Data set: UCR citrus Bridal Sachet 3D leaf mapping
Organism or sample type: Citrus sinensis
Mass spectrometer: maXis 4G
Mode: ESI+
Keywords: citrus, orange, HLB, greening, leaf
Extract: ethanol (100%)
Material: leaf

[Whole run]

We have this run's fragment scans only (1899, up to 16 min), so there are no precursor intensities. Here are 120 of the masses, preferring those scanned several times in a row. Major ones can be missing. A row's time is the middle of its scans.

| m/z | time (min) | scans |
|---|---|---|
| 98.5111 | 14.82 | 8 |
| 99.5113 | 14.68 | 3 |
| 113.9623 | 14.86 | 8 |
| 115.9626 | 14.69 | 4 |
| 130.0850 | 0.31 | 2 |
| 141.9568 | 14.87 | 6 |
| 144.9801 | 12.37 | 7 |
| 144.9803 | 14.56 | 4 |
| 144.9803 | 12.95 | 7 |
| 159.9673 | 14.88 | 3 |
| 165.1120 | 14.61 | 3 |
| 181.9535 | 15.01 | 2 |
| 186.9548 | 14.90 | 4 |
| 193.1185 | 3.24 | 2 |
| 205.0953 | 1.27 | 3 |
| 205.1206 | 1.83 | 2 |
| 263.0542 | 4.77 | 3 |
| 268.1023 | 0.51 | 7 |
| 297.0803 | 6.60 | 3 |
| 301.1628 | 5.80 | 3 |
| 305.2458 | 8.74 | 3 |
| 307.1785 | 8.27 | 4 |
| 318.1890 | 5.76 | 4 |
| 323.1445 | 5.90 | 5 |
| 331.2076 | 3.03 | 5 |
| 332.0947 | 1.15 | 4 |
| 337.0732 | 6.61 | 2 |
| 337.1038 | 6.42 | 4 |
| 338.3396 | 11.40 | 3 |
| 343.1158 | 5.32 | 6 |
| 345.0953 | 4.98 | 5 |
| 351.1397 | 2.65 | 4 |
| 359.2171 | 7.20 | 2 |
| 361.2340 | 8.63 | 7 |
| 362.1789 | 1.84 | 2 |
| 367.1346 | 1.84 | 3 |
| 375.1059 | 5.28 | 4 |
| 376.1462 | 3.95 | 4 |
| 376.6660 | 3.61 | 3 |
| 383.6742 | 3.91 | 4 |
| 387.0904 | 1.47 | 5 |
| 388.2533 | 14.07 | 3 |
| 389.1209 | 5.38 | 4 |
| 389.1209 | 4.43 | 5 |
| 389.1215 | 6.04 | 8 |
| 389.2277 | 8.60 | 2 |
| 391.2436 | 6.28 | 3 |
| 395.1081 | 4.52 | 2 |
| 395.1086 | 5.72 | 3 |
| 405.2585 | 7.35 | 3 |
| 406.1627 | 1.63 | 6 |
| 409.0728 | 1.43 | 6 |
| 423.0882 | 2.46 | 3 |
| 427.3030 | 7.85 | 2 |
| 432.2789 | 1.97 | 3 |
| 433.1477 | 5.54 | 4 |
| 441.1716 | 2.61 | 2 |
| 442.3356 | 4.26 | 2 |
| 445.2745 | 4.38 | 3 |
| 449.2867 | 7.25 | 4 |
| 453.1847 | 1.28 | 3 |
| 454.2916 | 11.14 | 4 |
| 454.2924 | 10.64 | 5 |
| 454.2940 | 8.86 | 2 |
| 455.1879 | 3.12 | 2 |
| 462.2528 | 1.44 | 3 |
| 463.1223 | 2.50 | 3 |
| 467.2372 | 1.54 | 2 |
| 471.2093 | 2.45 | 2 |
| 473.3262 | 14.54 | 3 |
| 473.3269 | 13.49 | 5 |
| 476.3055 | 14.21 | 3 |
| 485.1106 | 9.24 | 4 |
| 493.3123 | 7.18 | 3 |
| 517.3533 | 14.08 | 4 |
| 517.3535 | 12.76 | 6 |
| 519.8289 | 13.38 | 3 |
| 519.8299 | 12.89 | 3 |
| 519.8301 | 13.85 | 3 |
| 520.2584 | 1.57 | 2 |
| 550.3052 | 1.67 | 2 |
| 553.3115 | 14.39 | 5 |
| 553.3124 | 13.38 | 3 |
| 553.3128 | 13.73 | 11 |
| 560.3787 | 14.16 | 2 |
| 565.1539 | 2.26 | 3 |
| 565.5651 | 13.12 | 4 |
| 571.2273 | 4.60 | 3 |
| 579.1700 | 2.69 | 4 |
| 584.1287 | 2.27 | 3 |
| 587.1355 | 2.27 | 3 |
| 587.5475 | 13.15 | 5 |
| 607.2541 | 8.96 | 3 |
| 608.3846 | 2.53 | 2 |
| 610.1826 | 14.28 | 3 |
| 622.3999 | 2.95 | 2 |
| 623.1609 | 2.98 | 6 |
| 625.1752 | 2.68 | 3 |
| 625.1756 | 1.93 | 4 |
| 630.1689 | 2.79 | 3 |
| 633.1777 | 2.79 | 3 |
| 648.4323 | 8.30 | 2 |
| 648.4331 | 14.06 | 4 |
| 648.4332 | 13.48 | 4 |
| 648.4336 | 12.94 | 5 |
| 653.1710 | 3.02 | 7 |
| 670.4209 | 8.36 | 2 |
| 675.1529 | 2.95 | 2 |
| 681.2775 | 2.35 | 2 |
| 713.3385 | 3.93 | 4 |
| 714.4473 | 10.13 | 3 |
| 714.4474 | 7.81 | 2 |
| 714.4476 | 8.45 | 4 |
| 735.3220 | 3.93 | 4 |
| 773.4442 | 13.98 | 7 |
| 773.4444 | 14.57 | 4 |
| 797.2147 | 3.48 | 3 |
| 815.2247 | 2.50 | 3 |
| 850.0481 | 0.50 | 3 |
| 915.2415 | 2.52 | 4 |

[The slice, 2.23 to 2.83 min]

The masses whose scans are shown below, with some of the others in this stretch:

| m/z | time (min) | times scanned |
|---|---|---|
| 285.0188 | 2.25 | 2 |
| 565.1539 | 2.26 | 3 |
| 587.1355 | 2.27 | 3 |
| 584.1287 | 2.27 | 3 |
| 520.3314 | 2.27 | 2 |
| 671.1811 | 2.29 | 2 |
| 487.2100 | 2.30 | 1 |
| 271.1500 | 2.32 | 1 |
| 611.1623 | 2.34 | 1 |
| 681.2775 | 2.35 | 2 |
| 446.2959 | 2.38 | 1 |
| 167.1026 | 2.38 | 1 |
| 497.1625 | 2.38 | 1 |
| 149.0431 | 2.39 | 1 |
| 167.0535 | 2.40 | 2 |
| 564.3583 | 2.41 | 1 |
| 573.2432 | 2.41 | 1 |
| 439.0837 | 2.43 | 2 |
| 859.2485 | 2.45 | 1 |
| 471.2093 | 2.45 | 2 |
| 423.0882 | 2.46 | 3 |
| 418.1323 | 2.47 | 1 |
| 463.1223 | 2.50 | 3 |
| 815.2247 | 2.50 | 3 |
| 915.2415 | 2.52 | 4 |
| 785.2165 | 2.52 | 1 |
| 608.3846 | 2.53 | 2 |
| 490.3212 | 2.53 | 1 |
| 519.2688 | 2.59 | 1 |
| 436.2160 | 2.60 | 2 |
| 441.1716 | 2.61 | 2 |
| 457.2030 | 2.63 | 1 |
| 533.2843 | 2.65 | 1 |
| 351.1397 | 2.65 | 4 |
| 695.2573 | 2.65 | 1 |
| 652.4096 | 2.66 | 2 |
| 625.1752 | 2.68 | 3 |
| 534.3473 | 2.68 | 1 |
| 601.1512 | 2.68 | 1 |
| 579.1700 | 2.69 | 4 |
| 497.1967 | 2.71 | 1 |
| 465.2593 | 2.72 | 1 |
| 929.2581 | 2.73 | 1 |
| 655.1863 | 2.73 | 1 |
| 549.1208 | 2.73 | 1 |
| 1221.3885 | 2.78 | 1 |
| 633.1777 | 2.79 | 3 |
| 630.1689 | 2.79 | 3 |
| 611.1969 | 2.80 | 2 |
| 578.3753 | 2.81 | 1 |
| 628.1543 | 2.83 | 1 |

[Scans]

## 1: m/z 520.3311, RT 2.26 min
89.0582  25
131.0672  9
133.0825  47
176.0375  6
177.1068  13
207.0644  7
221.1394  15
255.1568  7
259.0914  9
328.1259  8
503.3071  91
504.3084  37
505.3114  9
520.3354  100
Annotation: [M+NH4]+ of C22H46O12, probably undecaethylene glycol, OCCOCCOCCOCCOCCOCCOCCOCCOCCOCCOCCO.
Peak formulas, by exact mass: 89.0582: C4H9O2+ | 207.0644: C11H11O4+ | 221.1394: C10H21O5+ | 255.1568: C14H23O4+ | 503.3071: C22H47O12+ | 520.3354: C22H50NO12+ (precursor)
Chance of each structure for C22H46O12 [M+NH4]+: 83% undecaethylene glycol, OCCOCCOCCOCCOCCOCCOCCOCCOCCOCCOCCO | 17% other

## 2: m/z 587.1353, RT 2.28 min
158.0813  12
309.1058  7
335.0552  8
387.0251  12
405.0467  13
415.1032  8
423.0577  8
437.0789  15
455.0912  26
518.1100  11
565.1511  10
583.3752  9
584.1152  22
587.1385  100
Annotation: Tentative composition C26H28NaO14+.

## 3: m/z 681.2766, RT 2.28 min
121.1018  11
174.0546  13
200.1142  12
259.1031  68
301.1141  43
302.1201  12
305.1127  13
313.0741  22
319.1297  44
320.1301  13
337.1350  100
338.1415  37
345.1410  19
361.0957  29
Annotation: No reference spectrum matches. Ranked ion formulas (unconfirmed): C34H41N4O11+ 0.12. Small ions: 121.1018 C9H13+.

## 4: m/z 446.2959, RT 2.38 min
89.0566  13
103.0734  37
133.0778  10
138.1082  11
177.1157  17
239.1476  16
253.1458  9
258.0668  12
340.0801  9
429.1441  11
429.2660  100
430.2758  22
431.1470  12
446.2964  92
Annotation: Likely formula C19H40O10 ([M+NH4]+, ion C19H44NO10+). A better scan would help confirm this.
Peak formulas, by exact mass: 103.0734: C5H11O2+ | 239.1476: C10H23O6+ | 429.2660: C19H41O10+ | 446.2964: C19H44NO10+ (precursor)
Chance of each structure for C19H40O10 [M+NH4]+: 42% nonaethylene glycol monomethyl ether, COCCOCCOCCOCCOCCOCCOCCOCCOCCO | 58% other

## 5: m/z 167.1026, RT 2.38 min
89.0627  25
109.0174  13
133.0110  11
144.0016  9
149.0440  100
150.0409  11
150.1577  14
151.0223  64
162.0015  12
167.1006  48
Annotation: Reads as siloxane background ion. A better scan would help confirm this.

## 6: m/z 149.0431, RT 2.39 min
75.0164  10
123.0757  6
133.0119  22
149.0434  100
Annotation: Tentative composition C4H6N4NaO+.

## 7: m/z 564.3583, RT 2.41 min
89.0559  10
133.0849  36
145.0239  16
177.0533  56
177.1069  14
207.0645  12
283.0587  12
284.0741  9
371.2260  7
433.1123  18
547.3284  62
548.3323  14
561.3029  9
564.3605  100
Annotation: [M+NH4]+ of C24H50O13, probably dodecaethylene glycol, OCCOCCOCCOCCOCCOCCOCCOCCOCCOCCOCCOCCO.
Peak formulas, by exact mass: 133.0849: C6H13O3+ | 177.0533: C10H9O3+ | 207.0645: C11H11O4+ | 371.2260: C16H35O9+ | 547.3284: C24H51O13+ | 564.3605: C24H54NO13+ (precursor)
Chance of each structure for C24H50O13 [M+NH4]+: 82% dodecaethylene glycol, OCCOCCOCCOCCOCCOCCOCCOCCOCCOCCOCCOCCO | 18% other

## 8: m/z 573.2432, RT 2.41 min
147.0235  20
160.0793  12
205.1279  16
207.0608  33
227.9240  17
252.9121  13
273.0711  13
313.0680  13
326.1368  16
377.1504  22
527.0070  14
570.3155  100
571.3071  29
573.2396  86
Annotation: Tentative composition C29H37N2O10+. A better scan would help confirm this.

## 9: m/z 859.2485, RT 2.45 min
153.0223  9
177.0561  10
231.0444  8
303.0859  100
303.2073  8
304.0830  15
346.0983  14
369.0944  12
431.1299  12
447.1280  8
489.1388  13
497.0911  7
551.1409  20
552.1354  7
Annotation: Likely formula C37H46O23 ([M+H]+, ion C37H47O23+). A better scan would help confirm this.
Peak formulas, by exact mass: 303.0859: C16H15O6+ | 303.2073: C23H27+ | 369.0944: C20H17O7+ | 447.1280: C22H23O10+ | 497.0911: C21H21O14+

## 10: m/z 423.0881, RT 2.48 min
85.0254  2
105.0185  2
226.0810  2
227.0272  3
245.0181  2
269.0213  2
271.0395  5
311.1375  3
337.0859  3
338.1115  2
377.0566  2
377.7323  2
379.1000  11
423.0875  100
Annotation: Likely formula C17H20O11 ([M+Na]+, ion C17H20NaO11+). A better scan would help confirm this.
Peak formulas, by exact mass: 85.0254: C2H6NaO2+ | 105.0185: C3H5O4+ | 271.0395: C9H12NaO8+ | 337.0859: C14H18NaO8+ | 379.1000: C16H20NaO9+ | 423.0875: C17H20NaO11+ (precursor)

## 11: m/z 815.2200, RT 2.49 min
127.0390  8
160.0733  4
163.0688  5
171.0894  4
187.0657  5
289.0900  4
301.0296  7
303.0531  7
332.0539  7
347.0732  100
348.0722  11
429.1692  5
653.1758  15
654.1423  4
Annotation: Tentative composition C35H43O22+.
Peak formulas, by exact mass: 127.0390: C6H7O3+ | 289.0900: C12H17O8+ | 303.0531: C8H15O12+ | 347.0732: C17H15O8+ | 429.1692: C27H25O5+

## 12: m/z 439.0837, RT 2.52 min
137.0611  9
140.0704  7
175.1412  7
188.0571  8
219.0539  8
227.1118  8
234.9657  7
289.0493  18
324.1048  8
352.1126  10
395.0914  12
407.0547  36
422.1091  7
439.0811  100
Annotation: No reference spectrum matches. No confident formula. Neutral losses: CH4O to 407.0547, CO2 to 395.0914.

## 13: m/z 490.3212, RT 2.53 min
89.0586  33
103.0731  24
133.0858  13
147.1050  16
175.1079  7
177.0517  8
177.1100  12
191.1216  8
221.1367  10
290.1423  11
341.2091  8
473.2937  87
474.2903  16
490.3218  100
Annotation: Tentatively COCCOCCOCCOCCOCCOCCOCCOCCOCCOCCO (C21H44O11, [M+NH4]+). A better scan would help confirm this.
Peak formulas, by exact mass: 89.0586: C4H9O2+ | 133.0858: C6H13O3+ | 177.1100: C8H17O4+ | 221.1367: C10H21O5+ | 473.2937: C21H45O11+ | 474.2903: C20H44NO11+ | 490.3218: C21H48NO11+ (precursor)
Chance of each structure for C21H44O11 [M+NH4]+: 66% COCCOCCOCCOCCOCCOCCOCCOCCOCCOCCO | 34% other

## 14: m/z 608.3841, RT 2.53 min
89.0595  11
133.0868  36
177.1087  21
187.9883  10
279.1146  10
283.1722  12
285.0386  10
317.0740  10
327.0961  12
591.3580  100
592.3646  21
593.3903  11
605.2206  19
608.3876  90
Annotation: Best structure, with high confidence: HO-PEG13-OH, OCCOCCOCCOCCOCCOCCOCCOCCOCCOCCOCCOCCOCCO (C26H54O14, [M+NH4]+). A better scan would help confirm this.
Peak formulas, by exact mass: 89.0595: C4H9O2+ | 133.0868: C6H13O3+ | 283.1722: C12H27O7+ | 591.3580: C26H55O14+ | 608.3876: C26H58NO14+ (precursor)
Chance of each structure for C26H54O14 [M+NH4]+: 93% HO-PEG13-OH, OCCOCCOCCOCCOCCOCCOCCOCCOCCOCCOCCOCCOCCO | 7% other

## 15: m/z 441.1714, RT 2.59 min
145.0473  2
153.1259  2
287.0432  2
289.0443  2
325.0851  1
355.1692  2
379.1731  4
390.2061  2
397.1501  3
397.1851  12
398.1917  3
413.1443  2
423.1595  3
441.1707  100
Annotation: Tentative composition C19H30NaO10+. A better scan would help confirm this.
Peak formulas, by exact mass: 145.0473: C4H10NaO4+ | 325.0851: C13H18NaO8+ | 355.1692: C16H28NaO7+ | 379.1731: C18H28NaO7+ | 397.1851: C18H30NaO8+ | 413.1443: C17H26NaO10+ | 423.1595: C19H28NaO9+ | 441.1707: C19H30NaO10+ (precursor)

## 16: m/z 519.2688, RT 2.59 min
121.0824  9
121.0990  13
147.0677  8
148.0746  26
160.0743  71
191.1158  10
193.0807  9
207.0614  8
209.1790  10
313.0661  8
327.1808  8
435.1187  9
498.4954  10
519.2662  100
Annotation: Likely formula C27H38N2O8 ([M+H]+, ion C27H39N2O8+). A better scan would help confirm this.
Peak formulas, by exact mass: 148.0746: C9H10NO+ | 160.0743: C10H10NO+ | 191.1158: C11H15N2O+ | 193.0807: C6H13N2O5+ | 207.0614: C6H11N2O6+ | 313.0661: C12H13N2O8+ | 327.1808: C17H27O6+ | 519.2662: C27H39N2O8+ (precursor)

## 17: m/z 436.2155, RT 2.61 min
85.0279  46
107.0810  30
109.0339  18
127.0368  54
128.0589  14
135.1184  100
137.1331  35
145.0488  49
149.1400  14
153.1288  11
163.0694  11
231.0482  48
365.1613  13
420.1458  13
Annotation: Likely formula C19H30O10 ([M+NH4]+, ion C19H34NO10+). Much of the strong signal is not assigned to this ion.

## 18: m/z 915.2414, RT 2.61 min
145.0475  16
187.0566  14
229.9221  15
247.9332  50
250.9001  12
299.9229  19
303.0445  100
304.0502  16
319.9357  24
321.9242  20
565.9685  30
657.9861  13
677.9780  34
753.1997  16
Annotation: Likely formula C39H50O27 ([M+H-2H2O]+, ion C39H47O25+). A better scan would help confirm this.
Peak formulas, by exact mass: 145.0475: C6H9O4+

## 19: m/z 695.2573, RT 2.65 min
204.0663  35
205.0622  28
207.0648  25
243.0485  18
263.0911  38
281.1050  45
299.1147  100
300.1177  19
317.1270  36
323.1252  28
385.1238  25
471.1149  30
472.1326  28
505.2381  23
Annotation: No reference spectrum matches. Ranked ion formulas (unconfirmed): C39H39N2O10+ 0.11.

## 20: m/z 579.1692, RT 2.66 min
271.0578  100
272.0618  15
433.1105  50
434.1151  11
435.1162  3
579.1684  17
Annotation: Tentatively Isorhoifolin, CC1OC(OCC2OC(Oc3cc(O)c4c(=O)cc(-c5ccc(O)cc5)oc4c3)C(O)C(O)C2O)C(O)C(O)C1O or a related isomer (C27H30O14, [M+H]+).
Peak formulas, by exact mass: 271.0578: C15H11O5+ | 433.1105: C21H21O10+ | 579.1684: C27H31O14+ (precursor)

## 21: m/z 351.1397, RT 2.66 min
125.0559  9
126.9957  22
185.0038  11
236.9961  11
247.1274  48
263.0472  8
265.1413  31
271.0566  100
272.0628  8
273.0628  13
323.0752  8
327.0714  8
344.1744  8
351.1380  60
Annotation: Likely formula C16H24O7 ([M+Na]+, ion C16H24NaO7+). A better scan would help confirm this.
Peak formulas, by exact mass: 125.0559: C5H10NaO2+ | 185.0038: C5H6NaO6+ | 247.1274: C13H20NaO3+ | 351.1380: C16H24NaO7+ (precursor)

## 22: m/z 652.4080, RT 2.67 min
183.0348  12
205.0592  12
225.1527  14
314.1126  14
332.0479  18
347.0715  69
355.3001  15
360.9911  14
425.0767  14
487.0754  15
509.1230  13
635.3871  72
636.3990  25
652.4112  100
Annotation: Tentative composition C28H62NO15+. A better scan would help confirm this.

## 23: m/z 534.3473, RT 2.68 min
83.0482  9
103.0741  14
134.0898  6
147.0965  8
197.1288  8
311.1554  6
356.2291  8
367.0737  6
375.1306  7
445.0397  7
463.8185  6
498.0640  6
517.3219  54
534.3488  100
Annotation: Tentative composition C23H52NO12+. A better scan would help confirm this.
Peak formulas, by exact mass: 83.0482: C5H7O+ | 103.0741: C5H11O2+ | 356.2291: C15H34NO8+ | 517.3219: C23H49O12+ | 534.3488: C23H52NO12+ (precursor)
Chance of each structure for C23H48O12 [M+NH4]+: 27% COCCOCCOCCOCCOCCOCCOCCOCCOCCOCCOCCO | 6% OCCOCCOCCOCCCOCCOCCOCCOCCOCCOCCOCCO (in silico) | 67% other

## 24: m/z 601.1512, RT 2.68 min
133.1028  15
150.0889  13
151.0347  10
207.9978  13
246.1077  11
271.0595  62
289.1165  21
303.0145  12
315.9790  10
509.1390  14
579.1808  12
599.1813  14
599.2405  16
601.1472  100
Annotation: Appears at about the same time as scan 20, and the two masses fit one molecule, C27H30O14, as [M+H]+ there and [M+Na]+ here. That would make the ion C27H30NaO14+.
Peak formulas, by exact mass: 151.0347: C6H8NaO3+ | 271.0595: C15H11O5+ | 289.1165: C18H18NaO2+ | 601.1472: C27H30NaO14+ (precursor)

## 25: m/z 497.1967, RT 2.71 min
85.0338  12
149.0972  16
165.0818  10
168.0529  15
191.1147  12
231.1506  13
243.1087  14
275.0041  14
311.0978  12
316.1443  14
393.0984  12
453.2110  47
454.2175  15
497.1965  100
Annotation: Tentative composition C22H34NaO11+. Another ion of the same compound would help confirm this.

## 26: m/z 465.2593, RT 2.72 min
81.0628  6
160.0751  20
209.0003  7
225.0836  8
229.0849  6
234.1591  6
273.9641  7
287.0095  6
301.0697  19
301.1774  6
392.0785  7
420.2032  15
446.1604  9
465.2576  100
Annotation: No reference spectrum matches. No confident formula. Neutral losses: C2H7N to 420.2032.

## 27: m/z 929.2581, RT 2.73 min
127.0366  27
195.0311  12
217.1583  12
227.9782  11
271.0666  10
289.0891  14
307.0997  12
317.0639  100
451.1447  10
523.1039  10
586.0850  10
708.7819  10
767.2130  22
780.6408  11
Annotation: Tentative composition C40H49O25+.
Peak formulas, by exact mass: 217.1583: C15H21O+ | 271.0666: C8H15O10+ | 289.0891: C12H17O8+ | 307.0997: C12H19O9+ | 317.0639: C16H13O7+ | 523.1039: C23H23O14+

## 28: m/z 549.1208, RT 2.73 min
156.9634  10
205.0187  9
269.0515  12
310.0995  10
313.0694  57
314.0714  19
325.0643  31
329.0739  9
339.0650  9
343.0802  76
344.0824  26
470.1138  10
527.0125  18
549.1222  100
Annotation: Likely formula C25H24O14 ([M+H]+, ion C25H25O14+). A better scan would help confirm this.
Peak formulas, by exact mass: 269.0515: C8H13O10+ | 313.0694: C17H13O6+ | 343.0802: C18H15O7+ | 549.1222: C25H25O14+ (precursor)

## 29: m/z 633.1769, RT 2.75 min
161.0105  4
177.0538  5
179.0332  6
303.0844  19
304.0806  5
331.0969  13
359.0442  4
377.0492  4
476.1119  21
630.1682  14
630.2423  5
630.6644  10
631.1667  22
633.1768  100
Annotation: Tentative composition C28H34NaO15+.
Peak formulas, by exact mass: 177.0538: C10H9O3+ | 179.0332: C9H7O4+ | 633.1768: C28H34NaO15+ (precursor)
Chance of each structure for C28H34O15 [M+Na]+: 4% COc1ccc(C2CC(=O)c3c(O)cc(OC4OC(CO)C(OC5OC(C)C(O)C(O)C5O)C(O)C4O)cc3O2)cc1O | 3% Hesperidin, COc1ccc(C2CC(=O)c3c(O)cc(OC4OC(COC5OC(C)C(O)C(O)C5O)C(O)C(O)C4O)cc3O2)cc1O | 3% COc1ccc(C2CC(=O)c3c(O)cc(OC4OCC(O)(COC5OC(C)C(O)C(O)C5O)C(O)C4O)cc3O2)cc1O | 90% other

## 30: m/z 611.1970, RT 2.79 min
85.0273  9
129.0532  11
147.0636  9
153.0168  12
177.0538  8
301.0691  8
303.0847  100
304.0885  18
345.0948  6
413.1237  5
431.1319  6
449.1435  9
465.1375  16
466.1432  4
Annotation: Neutral formula C28H34O15 ([M+H]+); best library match Hesperidin, SMILES OC1C(C)OC(OCC2OC(Oc3cc(O)c4c(c3)OC(c3ccc(OC)c(O)c3)CC4=O)C(O)C(O)C2O)C(O)C1O. The isomer 7-[(2-O-alpha-L-Rhamnopyranosyl-beta-D-glucopyranosyl)oxy]-4',5-dihydroxy-3'-methoxyflavanone (COc1cc(C2CC(=O)c3c(O)cc(OC4OC(CO)C(O)C(O)C4OC4OC(C)C(O)C(O)C4O)cc3O2)ccc1O) fits about as well. (Phenylpropanoids and polyketides > Flavonoids).
Peak formulas, by exact mass: 85.0273: C4H5O2+ | 129.0532: C6H9O3+ | 147.0636: C6H11O4+ | 153.0168: C7H5O4+ | 177.0538: C10H9O3+ | 303.0847: C16H15O6+ | 345.0948: C18H17O7+ | 431.1319: C22H23O9+ | 449.1435: C22H25O10+ | 465.1375: C22H25O11+

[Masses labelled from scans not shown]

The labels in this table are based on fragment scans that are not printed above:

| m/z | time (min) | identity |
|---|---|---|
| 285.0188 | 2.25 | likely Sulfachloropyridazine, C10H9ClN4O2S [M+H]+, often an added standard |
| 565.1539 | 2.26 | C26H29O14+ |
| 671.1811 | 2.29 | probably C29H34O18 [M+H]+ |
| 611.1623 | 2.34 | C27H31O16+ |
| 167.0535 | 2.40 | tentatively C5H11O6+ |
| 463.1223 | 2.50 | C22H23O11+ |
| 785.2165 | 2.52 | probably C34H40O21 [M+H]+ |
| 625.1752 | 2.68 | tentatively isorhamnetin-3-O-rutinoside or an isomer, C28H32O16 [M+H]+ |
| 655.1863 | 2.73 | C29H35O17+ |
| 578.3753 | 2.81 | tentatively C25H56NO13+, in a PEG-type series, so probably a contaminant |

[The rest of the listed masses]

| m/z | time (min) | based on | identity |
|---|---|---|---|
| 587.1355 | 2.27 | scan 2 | tentatively C26H28NaO14+ |
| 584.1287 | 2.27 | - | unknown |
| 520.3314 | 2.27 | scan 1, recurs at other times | likely undecaethylene glycol, C22H46O12 [M+NH4]+, usually a lab contaminant (perhaps background, or a peak's tail) |
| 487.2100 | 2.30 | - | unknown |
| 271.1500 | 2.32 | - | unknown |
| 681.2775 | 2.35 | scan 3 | unknown |
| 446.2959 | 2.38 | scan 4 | probably C19H40O10 [M+NH4]+, in a PEG-type series, so probably a contaminant |
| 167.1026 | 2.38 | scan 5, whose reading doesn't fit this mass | unknown |
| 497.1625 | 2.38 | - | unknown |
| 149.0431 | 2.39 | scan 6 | tentatively C4H6N4NaO+ |
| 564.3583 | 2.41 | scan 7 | likely dodecaethylene glycol, C24H50O13 [M+NH4]+, usually a lab contaminant |
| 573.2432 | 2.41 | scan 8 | tentatively C29H37N2O10+ |
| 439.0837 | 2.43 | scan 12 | unknown |
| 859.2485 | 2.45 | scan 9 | probably C37H46O23 [M+H]+ |
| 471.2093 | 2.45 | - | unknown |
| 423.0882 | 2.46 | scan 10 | probably C17H20O11 [M+Na]+ |
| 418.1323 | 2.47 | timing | probably [M+NH4]+ of the molecule that gives 423.0882 (C17H20O11) |
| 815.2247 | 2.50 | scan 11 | tentatively C35H43O22+ |
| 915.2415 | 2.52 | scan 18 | probably C39H50O27 [M+H-2H2O]+ |
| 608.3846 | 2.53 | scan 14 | likely HO-PEG13-OH, C26H54O14 [M+NH4]+, usually a lab contaminant |
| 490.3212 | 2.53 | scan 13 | tentatively COCCOCCOCCOCCOCCOCCOCCOCCOCCOCCO, C21H44O11 [M+NH4]+, usually a lab contaminant |
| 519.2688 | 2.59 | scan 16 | probably C27H38N2O8 [M+H]+ |
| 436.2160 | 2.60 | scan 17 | probably C19H30O10 [M+NH4]+ (the spectrum may be mixed) |
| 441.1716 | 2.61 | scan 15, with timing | probably [M+Na]+ of the molecule that gives 436.2160 (C19H30O10) |
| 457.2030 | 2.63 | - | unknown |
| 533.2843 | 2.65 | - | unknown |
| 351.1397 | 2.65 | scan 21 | probably C16H24O7 [M+Na]+ |
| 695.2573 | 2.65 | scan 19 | unknown |
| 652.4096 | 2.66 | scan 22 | tentatively C28H62NO15+ |
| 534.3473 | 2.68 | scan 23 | tentatively C23H52NO12+, in a PEG-type series, so probably a contaminant |
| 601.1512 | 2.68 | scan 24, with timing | probably [M+Na]+ of the molecule that gives 579.1700 (tentatively Isorhoifolin or an isomer) |
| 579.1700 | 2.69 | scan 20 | tentatively Isorhoifolin or an isomer, C27H30O14 [M+H]+ |
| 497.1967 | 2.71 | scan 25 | tentatively C22H34NaO11+ |
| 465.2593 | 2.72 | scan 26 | unknown |
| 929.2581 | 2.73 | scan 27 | tentatively C40H49O25+ |
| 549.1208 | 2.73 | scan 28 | probably C25H24O14 [M+H]+ |
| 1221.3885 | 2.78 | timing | probably [2M+H]+ of the molecule that gives 611.1969 (putatively Hesperidin or an isomer) |
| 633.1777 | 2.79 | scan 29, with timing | probably [M+Na]+ of the molecule that gives 611.1969 (putatively Hesperidin or an isomer) |
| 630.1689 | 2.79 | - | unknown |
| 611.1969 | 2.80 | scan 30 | putatively Hesperidin or an isomer, C28H34O15 [M+H]+ |
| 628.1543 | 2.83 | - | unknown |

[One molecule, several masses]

- At 2.46 min, 2 masses probably come from one molecule, C17H20O11: 423.0882 [M+Na]+ and 418.1323 [M+NH4]+.
- At 2.60 min, 2 masses probably come from one molecule, C19H30O10: 436.2160 [M+NH4]+ and 441.1716 [M+Na]+.
- At 2.69 min, 2 masses probably come from one molecule, tentatively Isorhoifolin or an isomer (C27H30O14): 579.1700 [M+H]+ and 601.1512 [M+Na]+.
- At 2.80 min, 3 masses probably come from one molecule, putatively Hesperidin or an isomer (C28H34O15): 611.1969 [M+H]+, 633.1777 [M+Na]+ and 1221.3885 [2M+H]+.